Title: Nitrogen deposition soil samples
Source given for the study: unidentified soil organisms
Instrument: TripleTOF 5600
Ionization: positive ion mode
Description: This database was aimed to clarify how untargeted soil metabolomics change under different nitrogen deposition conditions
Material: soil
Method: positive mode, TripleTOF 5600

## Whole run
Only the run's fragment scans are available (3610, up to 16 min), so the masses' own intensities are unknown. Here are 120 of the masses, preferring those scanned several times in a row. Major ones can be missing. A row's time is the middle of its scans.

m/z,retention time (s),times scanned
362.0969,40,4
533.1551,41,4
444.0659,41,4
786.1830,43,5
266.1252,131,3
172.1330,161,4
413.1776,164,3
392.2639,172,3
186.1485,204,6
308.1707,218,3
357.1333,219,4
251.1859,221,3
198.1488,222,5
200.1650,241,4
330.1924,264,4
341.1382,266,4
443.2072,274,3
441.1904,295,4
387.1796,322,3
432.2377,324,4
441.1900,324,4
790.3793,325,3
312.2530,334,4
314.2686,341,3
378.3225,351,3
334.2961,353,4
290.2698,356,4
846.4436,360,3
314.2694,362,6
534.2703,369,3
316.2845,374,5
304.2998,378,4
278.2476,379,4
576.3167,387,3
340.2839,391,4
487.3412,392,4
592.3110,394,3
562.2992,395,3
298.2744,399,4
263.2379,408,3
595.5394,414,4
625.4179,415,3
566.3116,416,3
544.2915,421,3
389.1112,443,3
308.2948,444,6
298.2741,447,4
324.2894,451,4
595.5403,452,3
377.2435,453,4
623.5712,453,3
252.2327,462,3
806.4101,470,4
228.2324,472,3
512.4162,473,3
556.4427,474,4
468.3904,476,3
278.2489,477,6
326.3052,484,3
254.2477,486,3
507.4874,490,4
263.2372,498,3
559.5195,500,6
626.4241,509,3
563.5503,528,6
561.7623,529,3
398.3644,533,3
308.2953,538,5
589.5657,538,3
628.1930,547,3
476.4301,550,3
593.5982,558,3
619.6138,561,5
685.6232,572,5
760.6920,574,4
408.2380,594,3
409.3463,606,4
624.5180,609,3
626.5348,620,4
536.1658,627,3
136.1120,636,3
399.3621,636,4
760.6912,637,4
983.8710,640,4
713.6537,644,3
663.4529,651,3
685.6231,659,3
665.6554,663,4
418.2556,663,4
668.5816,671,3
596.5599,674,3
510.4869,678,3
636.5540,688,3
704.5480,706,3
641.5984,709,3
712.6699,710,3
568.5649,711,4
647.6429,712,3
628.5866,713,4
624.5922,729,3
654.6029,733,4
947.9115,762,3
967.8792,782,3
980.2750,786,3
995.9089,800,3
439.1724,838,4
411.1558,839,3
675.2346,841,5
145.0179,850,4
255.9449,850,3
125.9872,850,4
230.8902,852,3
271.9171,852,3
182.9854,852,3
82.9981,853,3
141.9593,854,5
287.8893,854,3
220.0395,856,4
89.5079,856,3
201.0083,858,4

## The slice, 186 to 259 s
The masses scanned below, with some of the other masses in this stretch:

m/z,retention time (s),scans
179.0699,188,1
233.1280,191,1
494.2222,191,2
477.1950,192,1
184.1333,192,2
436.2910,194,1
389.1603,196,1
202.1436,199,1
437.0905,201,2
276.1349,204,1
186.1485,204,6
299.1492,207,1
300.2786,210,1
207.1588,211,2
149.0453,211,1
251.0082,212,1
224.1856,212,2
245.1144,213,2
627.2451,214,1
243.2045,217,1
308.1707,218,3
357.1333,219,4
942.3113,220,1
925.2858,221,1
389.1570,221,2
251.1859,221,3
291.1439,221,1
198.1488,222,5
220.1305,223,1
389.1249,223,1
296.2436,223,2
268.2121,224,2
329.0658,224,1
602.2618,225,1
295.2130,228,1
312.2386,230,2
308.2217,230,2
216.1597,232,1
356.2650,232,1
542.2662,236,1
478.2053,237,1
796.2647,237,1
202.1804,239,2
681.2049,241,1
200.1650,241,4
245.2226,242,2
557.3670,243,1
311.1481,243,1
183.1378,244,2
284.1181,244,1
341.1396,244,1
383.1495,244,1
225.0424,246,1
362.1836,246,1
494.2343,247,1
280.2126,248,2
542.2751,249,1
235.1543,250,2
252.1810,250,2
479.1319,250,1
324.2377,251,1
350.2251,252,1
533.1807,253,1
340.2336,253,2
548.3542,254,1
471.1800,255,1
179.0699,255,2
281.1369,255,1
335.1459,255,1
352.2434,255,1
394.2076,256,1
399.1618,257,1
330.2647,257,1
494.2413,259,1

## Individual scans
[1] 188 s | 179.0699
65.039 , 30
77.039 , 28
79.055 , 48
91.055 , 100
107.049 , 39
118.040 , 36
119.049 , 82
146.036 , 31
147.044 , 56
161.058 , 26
C10H11O3+; most likely C10H10O3 as [M+H]+. No structure assigned. Confidence 0.97.
Candidates for C10H10O3 [M+H]+, with the chance of each:
- Coniferyl aldehyde, COc1cc(C=CC=O)ccc1O (12%)
- 3-(3-hydroxy-4-methoxyphenyl)prop-2-enal, COc1ccc(C=CC=O)cc1O (8%)
- 7-methoxy-2H-chromen-8-ol, COc1ccc2c(c1O)OCC=C2 (3%)
- not listed (77%)
Assigned peaks:
- 65.039 C5H5+
- 77.039 C6H5+
- 79.055 C6H7+
- 91.055 C7H7+ loss of C3H4O3
- 107.049 C7H7O+ loss of C3H4O2
- 119.049 C8H7O+ loss of C2H4O2
- 147.044 C9H7O2+ loss of CH4O
- 161.058 C10H9O2+ loss of H2O

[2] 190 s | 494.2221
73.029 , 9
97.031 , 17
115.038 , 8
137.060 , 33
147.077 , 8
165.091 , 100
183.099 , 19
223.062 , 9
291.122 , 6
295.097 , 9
C21H36NO12+; most likely C21H32O12 as [M+NH4]+. No structure assigned. Confidence 0.97.
Assigned peaks:
- 73.029 C3H5O2+
- 115.038 C5H7O3+
- 137.060 C8H9O2+
- 165.091 C10H13O2+
- 223.062 C11H11O5+

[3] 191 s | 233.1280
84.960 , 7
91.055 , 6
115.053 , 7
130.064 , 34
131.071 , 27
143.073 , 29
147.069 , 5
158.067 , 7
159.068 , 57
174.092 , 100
Neutral formula C13H16N2O2 ([M+H]+); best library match Melatonin, SMILES COc1ccc2[nH]cc(CCN=C(C)O)c2c1. The isomer Aminoglutethimide (CCC1(c2ccc(N)cc2)CCC(=O)NC1=O) fits about as well. Compound class: Indoles and derivatives.
Assigned peaks:
- 91.055 C7H7+
- 115.053 C9H7+
- 130.064 C9H8N+
- 174.092 C11H12NO+ loss of C2H5NO

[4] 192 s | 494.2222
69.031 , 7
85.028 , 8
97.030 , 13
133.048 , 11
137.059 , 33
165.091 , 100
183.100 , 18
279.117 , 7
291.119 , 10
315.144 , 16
C21H36NO12+; most likely C21H32O12 as [M+NH4]+. No structure assigned. Confidence 0.97.
Assigned peaks:
- 85.028 C4H5O2+
- 133.048 C5H9O4+
- 137.059 C8H9O2+
- 165.091 C10H13O2+
- 315.144 C15H23O7+

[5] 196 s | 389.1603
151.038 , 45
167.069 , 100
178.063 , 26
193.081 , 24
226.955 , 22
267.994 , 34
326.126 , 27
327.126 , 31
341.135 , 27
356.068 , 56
Ion formula probably C21H25O7+.

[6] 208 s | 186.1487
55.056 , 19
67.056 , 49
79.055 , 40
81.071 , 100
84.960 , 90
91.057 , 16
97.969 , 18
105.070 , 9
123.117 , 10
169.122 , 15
Ion formula C10H20NO2+; adduct and structure open. Confidence 1.00.
Assigned peaks:
- 55.056 C4H7+
- 79.055 C6H7+
- 81.071 C6H9+
- 105.070 C8H9+
- 123.117 C9H15+ loss of CH5NO2
- 169.122 C10H17O2+ loss of NH3

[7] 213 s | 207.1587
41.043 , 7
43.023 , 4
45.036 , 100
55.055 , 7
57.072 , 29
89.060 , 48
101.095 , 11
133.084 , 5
[M+H]+ of Triethylene glycol monobutyl ether (C10H22O4); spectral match. CCCCOCCOCCOCCO. Class: Organooxygen compounds.
Assigned peaks:
- 55.055 C4H7+
- 89.060 C4H9O2+
- 101.095 C6H13O+

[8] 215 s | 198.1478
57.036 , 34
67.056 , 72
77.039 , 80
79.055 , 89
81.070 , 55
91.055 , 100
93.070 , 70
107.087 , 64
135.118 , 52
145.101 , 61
Ion formula C11H20NO2+; adduct and structure open. Confidence 1.00.
Assigned peaks:
- 77.039 C6H5+
- 79.055 C6H7+
- 81.070 C6H9+
- 91.055 C7H7+
- 93.070 C7H9+
- 107.087 C8H11+ loss of C3H9NO2
- 135.118 C10H15+ loss of CH5NO2
- 145.101 C11H13+ loss of 2 H2O + NH3

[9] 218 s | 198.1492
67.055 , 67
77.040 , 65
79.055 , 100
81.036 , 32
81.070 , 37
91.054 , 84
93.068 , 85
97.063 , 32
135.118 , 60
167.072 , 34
Ion formula C11H20NO2+; adduct and structure open. Confidence 1.00.
Assigned peaks:
- 67.055 C5H7+
- 79.055 C6H7+
- 81.070 C6H9+
- 91.054 C7H7+
- 135.118 C10H15+ loss of CH5NO2

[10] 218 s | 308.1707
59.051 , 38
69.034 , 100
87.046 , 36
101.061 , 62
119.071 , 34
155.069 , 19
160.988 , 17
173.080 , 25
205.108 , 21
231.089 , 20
C13H26NO7+; most likely C13H22O7 as [M+NH4]+. No structure assigned. Confidence 0.97. Likely class: Carboxylic acids and derivatives.
Candidates for C13H22O7 [M+NH4]+, with the chance of each:
- COC(=O)CC(C)OC(=O)CC(C)OC(=O)CC(C)O (46%)
- not listed (54%)
Assigned peaks:
- 69.034 C4H5O+
- 101.061 C5H9O2+
- 119.071 C5H11O3+
- 155.069 C8H11O3+
- 173.080 C8H13O4+
- 205.108 C9H17O5+

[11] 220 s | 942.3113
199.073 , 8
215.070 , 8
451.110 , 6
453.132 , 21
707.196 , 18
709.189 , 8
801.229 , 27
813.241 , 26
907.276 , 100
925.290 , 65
Ion formula C56H48NO13+; adduct and structure open. Confidence 0.93. Likely class: 2-arylbenzofuran flavonoids.
Assigned peaks:
- 215.070 C13H11O3+
- 453.132 C28H21O6+
- 707.196 C43H31O10+
- 801.229 C49H37O11+
- 907.276 C56H43O12+ loss of H2O + NH3
- 925.290 C56H45O13+ loss of NH3

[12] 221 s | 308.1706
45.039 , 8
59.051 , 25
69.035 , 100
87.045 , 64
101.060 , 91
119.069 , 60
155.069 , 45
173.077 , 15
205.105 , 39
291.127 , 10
C13H26NO7+; most likely C13H22O7 as [M+NH4]+. No structure assigned. Confidence 1.00. Likely class: Carboxylic acids and derivatives.
Candidates for C13H22O7 [M+NH4]+, with the chance of each:
- COC(=O)CC(C)OC(=O)CC(C)OC(=O)CC(C)O (46%)
- not listed (54%)
Assigned peaks:
- 69.035 C4H5O+
- 87.045 C4H7O2+
- 101.060 C5H9O2+
- 119.069 C5H11O3+
- 155.069 C8H11O3+
- 205.105 C9H17O5+

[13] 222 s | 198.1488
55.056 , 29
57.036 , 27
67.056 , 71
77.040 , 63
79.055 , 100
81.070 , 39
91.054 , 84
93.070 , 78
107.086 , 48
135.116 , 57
Ion formula C11H20NO2+; adduct and structure open. Confidence 1.00.
Assigned peaks:
- 77.040 C6H5+
- 79.055 C6H7+
- 81.070 C6H9+
- 91.054 C7H7+
- 93.070 C7H9+
- 107.086 C8H11+ loss of C3H9NO2
- 135.116 C10H15+ loss of CH5NO2

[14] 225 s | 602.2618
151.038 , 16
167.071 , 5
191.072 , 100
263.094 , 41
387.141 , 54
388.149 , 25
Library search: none. Formula candidates: C31H40NO11+ 0.13.

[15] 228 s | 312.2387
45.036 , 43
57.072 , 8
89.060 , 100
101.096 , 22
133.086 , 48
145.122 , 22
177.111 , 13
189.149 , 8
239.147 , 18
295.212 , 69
C14H34NO6+; most likely C14H30O6 as [M+NH4]+. No structure assigned. Confidence 0.93. Likely class: Organooxygen compounds.
Candidates for C14H30O6 [M+NH4]+, with the chance of each:
- 2-[2-[2-[2-(2-butoxyethoxy)ethoxy]ethoxy]ethoxy]ethanol, CCCCOCCOCCOCCOCCOCCO (46%)
- not listed (54%)
Assigned peaks:
- 89.060 C4H9O2+
- 101.096 C6H13O+
- 133.086 C6H13O3+
- 145.122 C8H17O2+
- 239.147 C10H23O6+ loss of C4H11N
- 295.212 C14H31O6+ loss of NH3

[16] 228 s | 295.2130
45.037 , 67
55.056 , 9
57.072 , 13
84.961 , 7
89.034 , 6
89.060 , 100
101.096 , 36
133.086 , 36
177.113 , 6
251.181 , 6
Elutes with scan 15, and the two masses fit one molecule, C14H30O6, as [M+NH4]+ there and [M+H]+ here. Tentatively 2-[2-[2-[2-(2-butoxyethoxy)ethoxy]ethoxy]ethoxy]ethanol, CCCCOCCOCCOCCOCCOCCO (C14H30O6, [M+H]+). Confidence 0.64. Likely class: Organooxygen compounds.
Candidates for C14H30O6 [M+H]+, with the chance of each:
- 2-[2-[2-[2-(2-butoxyethoxy)ethoxy]ethoxy]ethoxy]ethanol, CCCCOCCOCCOCCOCCOCCO (64%)
- not listed (36%)
Assigned peaks:
- 89.060 C4H9O2+
- 101.096 C6H13O+
- 133.086 C6H13O3+
- 177.113 C8H17O4+

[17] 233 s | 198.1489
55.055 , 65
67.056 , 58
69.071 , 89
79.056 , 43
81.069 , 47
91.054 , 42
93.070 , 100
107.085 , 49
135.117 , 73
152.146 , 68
Ion formula C11H20NO2+; adduct and structure open. Confidence 0.96.
Assigned peaks:
- 55.055 C4H7+
- 69.071 C5H9+
- 81.069 C6H9+
- 91.054 C7H7+
- 93.070 C7H9+
- 107.085 C8H11+ loss of C3H9NO2
- 135.117 C10H15+ loss of CH5NO2

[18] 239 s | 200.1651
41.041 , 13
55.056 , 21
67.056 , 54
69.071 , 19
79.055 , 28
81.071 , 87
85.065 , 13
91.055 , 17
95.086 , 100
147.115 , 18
Ion formula C11H22NO2+; adduct and structure open. Confidence 0.98.
Assigned peaks:
- 69.071 C5H9+
- 79.055 C6H7+
- 81.071 C6H9+
- 85.065 C5H9O+
- 91.055 C7H7+
- 95.086 C7H11+

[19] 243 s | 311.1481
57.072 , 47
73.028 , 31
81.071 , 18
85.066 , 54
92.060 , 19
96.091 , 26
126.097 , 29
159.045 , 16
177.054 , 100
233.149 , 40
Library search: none. Formula: undetermined. By mass alone: 85.066 C5H9O+, 73.028 C3H5O2+.

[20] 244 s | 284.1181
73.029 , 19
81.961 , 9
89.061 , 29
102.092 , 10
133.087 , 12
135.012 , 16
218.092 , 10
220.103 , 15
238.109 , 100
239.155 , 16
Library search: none. Formula: undetermined. Precursor loses CH2O2 + H2O to 220.103. By mass alone: 89.061 C4H9O2+, 73.029 C3H5O2+.

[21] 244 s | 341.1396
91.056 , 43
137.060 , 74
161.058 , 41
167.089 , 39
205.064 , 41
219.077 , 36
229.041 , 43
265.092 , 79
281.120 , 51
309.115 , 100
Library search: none. Formula: undetermined. Precursor loses CH4O to 309.115, C2H4O2 to 281.120.

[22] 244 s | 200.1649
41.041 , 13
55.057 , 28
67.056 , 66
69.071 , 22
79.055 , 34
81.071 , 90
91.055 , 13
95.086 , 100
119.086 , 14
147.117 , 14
Ion formula C11H22NO2+; adduct and structure open. Confidence 0.98.
Assigned peaks:
- 69.071 C5H9+
- 79.055 C6H7+
- 81.071 C6H9+
- 91.055 C7H7+
- 95.086 C7H11+
- 119.086 C9H11+
- 147.117 C11H15+ loss of 2 H2O + NH3

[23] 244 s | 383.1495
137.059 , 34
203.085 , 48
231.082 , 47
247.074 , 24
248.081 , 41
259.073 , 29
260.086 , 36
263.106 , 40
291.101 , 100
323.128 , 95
C22H23O6+; most likely C22H22O6 as [M+H]+. No structure assigned. Confidence 0.76.
Candidates, with the chance of each:
- COc1cc(-c2c(C)c(COC(C)=O)cc3cc(OC)c(O)cc23)ccc1O as [M+H]+ (in silico) (7%)
- COc1cc(C2Oc3c(OC)cc(C=CCO)cc3C2COC(C)=O)ccc1O as [M+H-H2O]+ (in silico) (3%)
- not listed (90%)
Assigned peaks:
- 137.059 C8H9O2+
- 203.085 C16H11+
- 231.082 C17H11O+
- 247.074 C17H11O2+
- 263.106 C18H15O2+
- 291.101 C19H15O3+ loss of C3H8O3
- 323.128 C20H19O4+ loss of C2H4O2

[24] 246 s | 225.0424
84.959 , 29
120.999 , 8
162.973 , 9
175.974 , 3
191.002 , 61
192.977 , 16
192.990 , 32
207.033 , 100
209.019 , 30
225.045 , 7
Likely siloxane background ion. Confidence 0.95.

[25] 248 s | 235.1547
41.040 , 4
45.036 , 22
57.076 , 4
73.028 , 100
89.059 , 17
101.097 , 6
C11H23O5+; most likely C11H22O5 as [M+H]+. No structure assigned. Confidence 0.99. Likely class: Carboxylic acids and derivatives.
Candidates for C11H22O5 [M+H]+, with the chance of each:
- 2-[2-(2-butoxyethoxy)ethoxy]ethyl formate, CCCCOCCOCCOCCOC=O (20%)
- not listed (80%)
Assigned peaks:
- 73.028 C3H5O2+
- 89.059 C4H9O2+
- 101.097 C6H13O+

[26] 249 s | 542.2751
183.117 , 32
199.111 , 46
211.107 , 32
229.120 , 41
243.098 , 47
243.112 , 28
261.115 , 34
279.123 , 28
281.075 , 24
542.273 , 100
Ion formula probably C30H40NO8+. This scan alone may not settle the call. Confidence 0.80.
Assigned peaks:
- 183.117 C14H15+
- 199.111 C14H15O+
- 279.123 C15H19O5+
- 542.273 C30H40NO8+ (precursor)

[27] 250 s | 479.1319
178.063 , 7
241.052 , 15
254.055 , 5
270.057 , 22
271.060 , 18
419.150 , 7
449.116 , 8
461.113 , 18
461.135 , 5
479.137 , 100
Ion formula C26H23O9+; adduct and structure open. This scan alone may not settle the call.

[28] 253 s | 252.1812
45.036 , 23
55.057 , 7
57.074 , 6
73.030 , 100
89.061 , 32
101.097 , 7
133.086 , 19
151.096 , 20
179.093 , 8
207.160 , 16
Tentatively 2-[2-(2-butoxyethoxy)ethoxy]ethyl formate, CCCCOCCOCCOCCOC=O or a related isomer (C11H22O5, [M+NH4]+). Confidence 0.52. Likely class: Carboxylic acids and derivatives.
Candidates for C11H22O5 [M+NH4]+, with the chance of each:
- 2-[2-(2-butoxyethoxy)ethoxy]ethyl formate, CCCCOCCOCCOCCOC=O (42%)
- not listed (58%)
Assigned peaks:
- 73.030 C3H5O2+
- 89.061 C4H9O2+
- 101.097 C6H13O+
- 133.086 C6H13O3+
- 151.096 C6H15O4+
- 179.093 C7H15O5+ loss of C4H11N
- 207.160 C10H23O4+ loss of CH3NO

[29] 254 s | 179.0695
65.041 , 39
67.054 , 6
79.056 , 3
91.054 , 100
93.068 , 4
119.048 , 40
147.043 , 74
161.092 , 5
Tentatively Methyl 4-hydroxycinnamate, COC(=O)C=Cc1ccc(O)cc1 (C10H10O3, [M+H]+). Confidence 0.68.
Candidates for C10H10O3 [M+H]+, with the chance of each:
- Methyl 4-hydroxycinnamate, COC(=O)C=Cc1ccc(O)cc1 (68%)
- not listed (32%)
Assigned peaks:
- 67.054 C5H7+
- 91.054 C7H7+ loss of C3H4O3
- 119.048 C8H7O+ loss of C2H4O2
- 147.043 C9H7O2+ loss of CH4O

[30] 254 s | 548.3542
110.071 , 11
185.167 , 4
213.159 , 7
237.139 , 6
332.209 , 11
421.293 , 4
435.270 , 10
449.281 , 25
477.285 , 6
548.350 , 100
Ion formula probably C27H46N7O5+. This scan alone may not settle the call. Confidence 0.77.
Assigned peaks:
- 110.071 C5H8N3+
- 213.159 C11H21N2O2+
- 237.139 C16H17N2+
- 332.209 C17H26N5O2+
- 435.270 C21H35N6O4+
- 548.350 C27H46N7O5+ (precursor)

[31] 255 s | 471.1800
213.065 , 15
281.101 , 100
Tentatively CC(O)CC(=O)OC(C)CC(=O)OC(C)CC(=O)OC(C)CC(=O)OC(C)CC(=O)O (C20H32O11, [M+Na]+). Confidence 0.67. Likely class: Carboxylic acids and derivatives. This scan alone may not settle the call.
Candidates for C20H32O11 [M+Na]+, with the chance of each:
- CC(O)CC(=O)OC(C)CC(=O)OC(C)CC(=O)OC(C)CC(=O)OC(C)CC(=O)O (67%)
- not listed (33%)

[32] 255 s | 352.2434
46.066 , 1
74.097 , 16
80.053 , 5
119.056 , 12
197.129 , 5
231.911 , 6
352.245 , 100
Ion formula probably C18H35NNaO4+. Another ion of the same compound would help confirm this.

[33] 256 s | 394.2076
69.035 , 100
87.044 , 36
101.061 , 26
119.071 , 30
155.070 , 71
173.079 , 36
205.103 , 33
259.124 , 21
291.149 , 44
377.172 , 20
Ion formula C17H32NO9+; adduct and structure open. Confidence 0.97. Likely class: Carboxylic acids and derivatives.
Assigned peaks:
- 69.035 C4H5O+
- 87.044 C4H7O2+
- 101.061 C5H9O2+
- 119.071 C5H11O3+
- 155.070 C8H11O3+
- 173.079 C8H13O4+
- 205.103 C16H13+

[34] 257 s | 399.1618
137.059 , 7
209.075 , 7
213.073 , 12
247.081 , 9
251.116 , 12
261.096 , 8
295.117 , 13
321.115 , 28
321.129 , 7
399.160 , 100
C17H28NaO9+; most likely C17H28O9 as [M+Na]+. No structure assigned. Confidence 0.93. Likely class: Carboxylic acids and derivatives. This scan alone may not settle the call.
Candidates for C17H28O9 [M+Na]+, with the chance of each:
- COC(=O)CC(C)OC(=O)CC(C)OC(=O)CC(C)OC(=O)CC(C)O (in silico) (18%)
- not listed (82%)
Assigned peaks:
- 137.059 C8H9O2+
- 213.073 C8H14NaO5+
- 321.115 C11H22NaO9+ loss of C6H6
- 321.129 C15H22NaO6+ loss of C2H6O3
- 399.160 C17H28NaO9+ (precursor)

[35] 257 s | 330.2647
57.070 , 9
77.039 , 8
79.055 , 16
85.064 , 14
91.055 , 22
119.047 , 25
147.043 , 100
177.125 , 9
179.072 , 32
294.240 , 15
Ion formula C18H36NO4+; adduct and structure open. This scan alone may not settle the call.

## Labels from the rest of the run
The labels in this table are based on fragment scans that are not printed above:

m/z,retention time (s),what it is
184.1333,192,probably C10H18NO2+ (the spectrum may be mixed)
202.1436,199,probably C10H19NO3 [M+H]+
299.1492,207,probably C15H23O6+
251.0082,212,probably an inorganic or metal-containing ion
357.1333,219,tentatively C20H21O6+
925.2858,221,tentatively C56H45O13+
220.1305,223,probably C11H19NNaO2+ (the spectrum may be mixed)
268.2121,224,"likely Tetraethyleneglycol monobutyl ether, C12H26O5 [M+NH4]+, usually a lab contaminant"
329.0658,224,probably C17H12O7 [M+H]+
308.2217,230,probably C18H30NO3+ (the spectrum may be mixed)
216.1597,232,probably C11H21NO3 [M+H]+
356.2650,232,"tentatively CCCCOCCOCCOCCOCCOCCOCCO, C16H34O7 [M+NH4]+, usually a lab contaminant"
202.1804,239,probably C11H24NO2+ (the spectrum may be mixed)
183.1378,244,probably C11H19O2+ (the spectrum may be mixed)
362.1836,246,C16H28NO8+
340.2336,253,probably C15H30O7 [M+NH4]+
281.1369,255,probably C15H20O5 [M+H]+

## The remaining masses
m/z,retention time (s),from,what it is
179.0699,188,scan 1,probably C10H10O3 [M+H]+
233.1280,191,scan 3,"putatively Melatonin or an isomer, C13H16N2O2 [M+H]+"
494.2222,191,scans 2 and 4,probably C21H32O12 [M+NH4]+
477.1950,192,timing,probably [M+H]+ of the molecule that gives 494.2222 (C21H32O12)
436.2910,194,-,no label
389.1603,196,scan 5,tentatively C21H25O7+
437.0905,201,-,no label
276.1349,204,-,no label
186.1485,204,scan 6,C10H20NO2+
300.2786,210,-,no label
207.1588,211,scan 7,"putatively Triethylene glycol monobutyl ether, C10H22O4 [M+H]+, usually a lab contaminant"
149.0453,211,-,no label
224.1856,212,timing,"probably [M+NH4]+ of the molecule that gives 207.1588 (putatively Triethylene glycol monobutyl ether), usually a lab contaminant"
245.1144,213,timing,"probably [M+K]+ of the molecule that gives 207.1588 (putatively Triethylene glycol monobutyl ether), usually a lab contaminant"
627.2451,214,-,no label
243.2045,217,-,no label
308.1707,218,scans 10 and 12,probably C13H22O7 [M+NH4]+
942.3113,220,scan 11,C56H48NO13+
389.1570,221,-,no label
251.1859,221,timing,"probably [M+H]+ of the molecule that gives 268.2121 (likely Tetraethyleneglycol monobutyl ether), usually a lab contaminant"
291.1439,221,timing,probably [M+H]+ of the molecule that gives 308.1707 (C13H22O7)
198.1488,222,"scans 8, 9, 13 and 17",C11H20NO2+
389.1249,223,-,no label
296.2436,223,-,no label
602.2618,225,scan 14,no label
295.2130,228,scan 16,"tentatively 2-[2-[2-[2-(2-butoxyethoxy)ethoxy]ethoxy]ethoxy]ethanol, C14H30O6 [M+H]+, usually a lab contaminant"
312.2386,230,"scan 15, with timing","probably [M+NH4]+ of the molecule that gives 295.2130 (C14H30O6), usually a lab contaminant"
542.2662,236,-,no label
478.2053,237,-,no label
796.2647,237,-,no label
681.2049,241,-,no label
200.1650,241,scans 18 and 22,C11H22NO2+
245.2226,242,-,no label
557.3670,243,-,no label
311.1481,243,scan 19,no label
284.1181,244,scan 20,no label
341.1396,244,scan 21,no label
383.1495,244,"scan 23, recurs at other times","probably C22H22O6 [M+H]+ (perhaps background, or a peak's tail)"
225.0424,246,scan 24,probably a siloxane background ion
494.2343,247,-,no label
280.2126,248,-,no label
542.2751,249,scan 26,tentatively C30H40NO8+
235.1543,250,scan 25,probably C11H22O5 [M+H]+
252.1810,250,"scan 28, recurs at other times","tentatively 2-[2-(2-butoxyethoxy)ethoxy]ethyl formate or an isomer, C11H22O5 [M+NH4]+, usually a lab contaminant (perhaps background, or a peak's tail)"
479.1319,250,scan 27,probably C26H23O9+
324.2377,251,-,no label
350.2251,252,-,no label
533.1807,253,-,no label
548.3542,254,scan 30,tentatively C27H46N7O5+
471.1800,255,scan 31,"tentatively CC(O)CC(=O)OC(C)CC(=O)OC(C)CC(=O)OC(C)CC(=O)OC(C)CC(=O)O, C20H32O11 [M+Na]+"
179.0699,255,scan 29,"tentatively Methyl 4-hydroxycinnamate, C10H10O3 [M+H]+"
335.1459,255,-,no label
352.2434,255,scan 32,tentatively C18H35NNaO4+
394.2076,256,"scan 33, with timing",probably [M+NH4]+ of the molecule that gives 399.1618 (C17H28O9)
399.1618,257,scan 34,probably C17H28O9 [M+Na]+
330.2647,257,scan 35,probably C18H36NO4+
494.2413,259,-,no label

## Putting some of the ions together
- At 191 s, 2 masses probably come from one molecule, C21H32O12: 494.2222 [M+NH4]+ and 477.1950 [M+H]+.
- At 211 s, 3 masses probably come from one molecule, putatively Triethylene glycol monobutyl ether (C10H22O4), usually a lab contaminant: 207.1588 [M+H]+, 224.1856 [M+NH4]+ and 245.1144 [M+K]+.
- At 218 s, 2 masses probably come from one molecule, C13H22O7: 308.1707 [M+NH4]+ and 291.1439 [M+H]+.
- At 224 s, 2 masses probably come from one molecule, likely Tetraethyleneglycol monobutyl ether (C12H26O5), usually a lab contaminant: 268.2121 [M+NH4]+ and 251.1859 [M+H]+.
- At 228 s, 2 masses probably come from one molecule, tentatively 2-[2-[2-[2-(2-butoxyethoxy)ethoxy]ethoxy]ethoxy]ethanol (C14H30O6), usually a lab contaminant: 295.2130 [M+H]+ and 312.2386 [M+NH4]+.
- At 257 s, 2 masses probably come from one molecule, C17H28O9: 399.1618 [M+Na]+ and 394.2076 [M+NH4]+.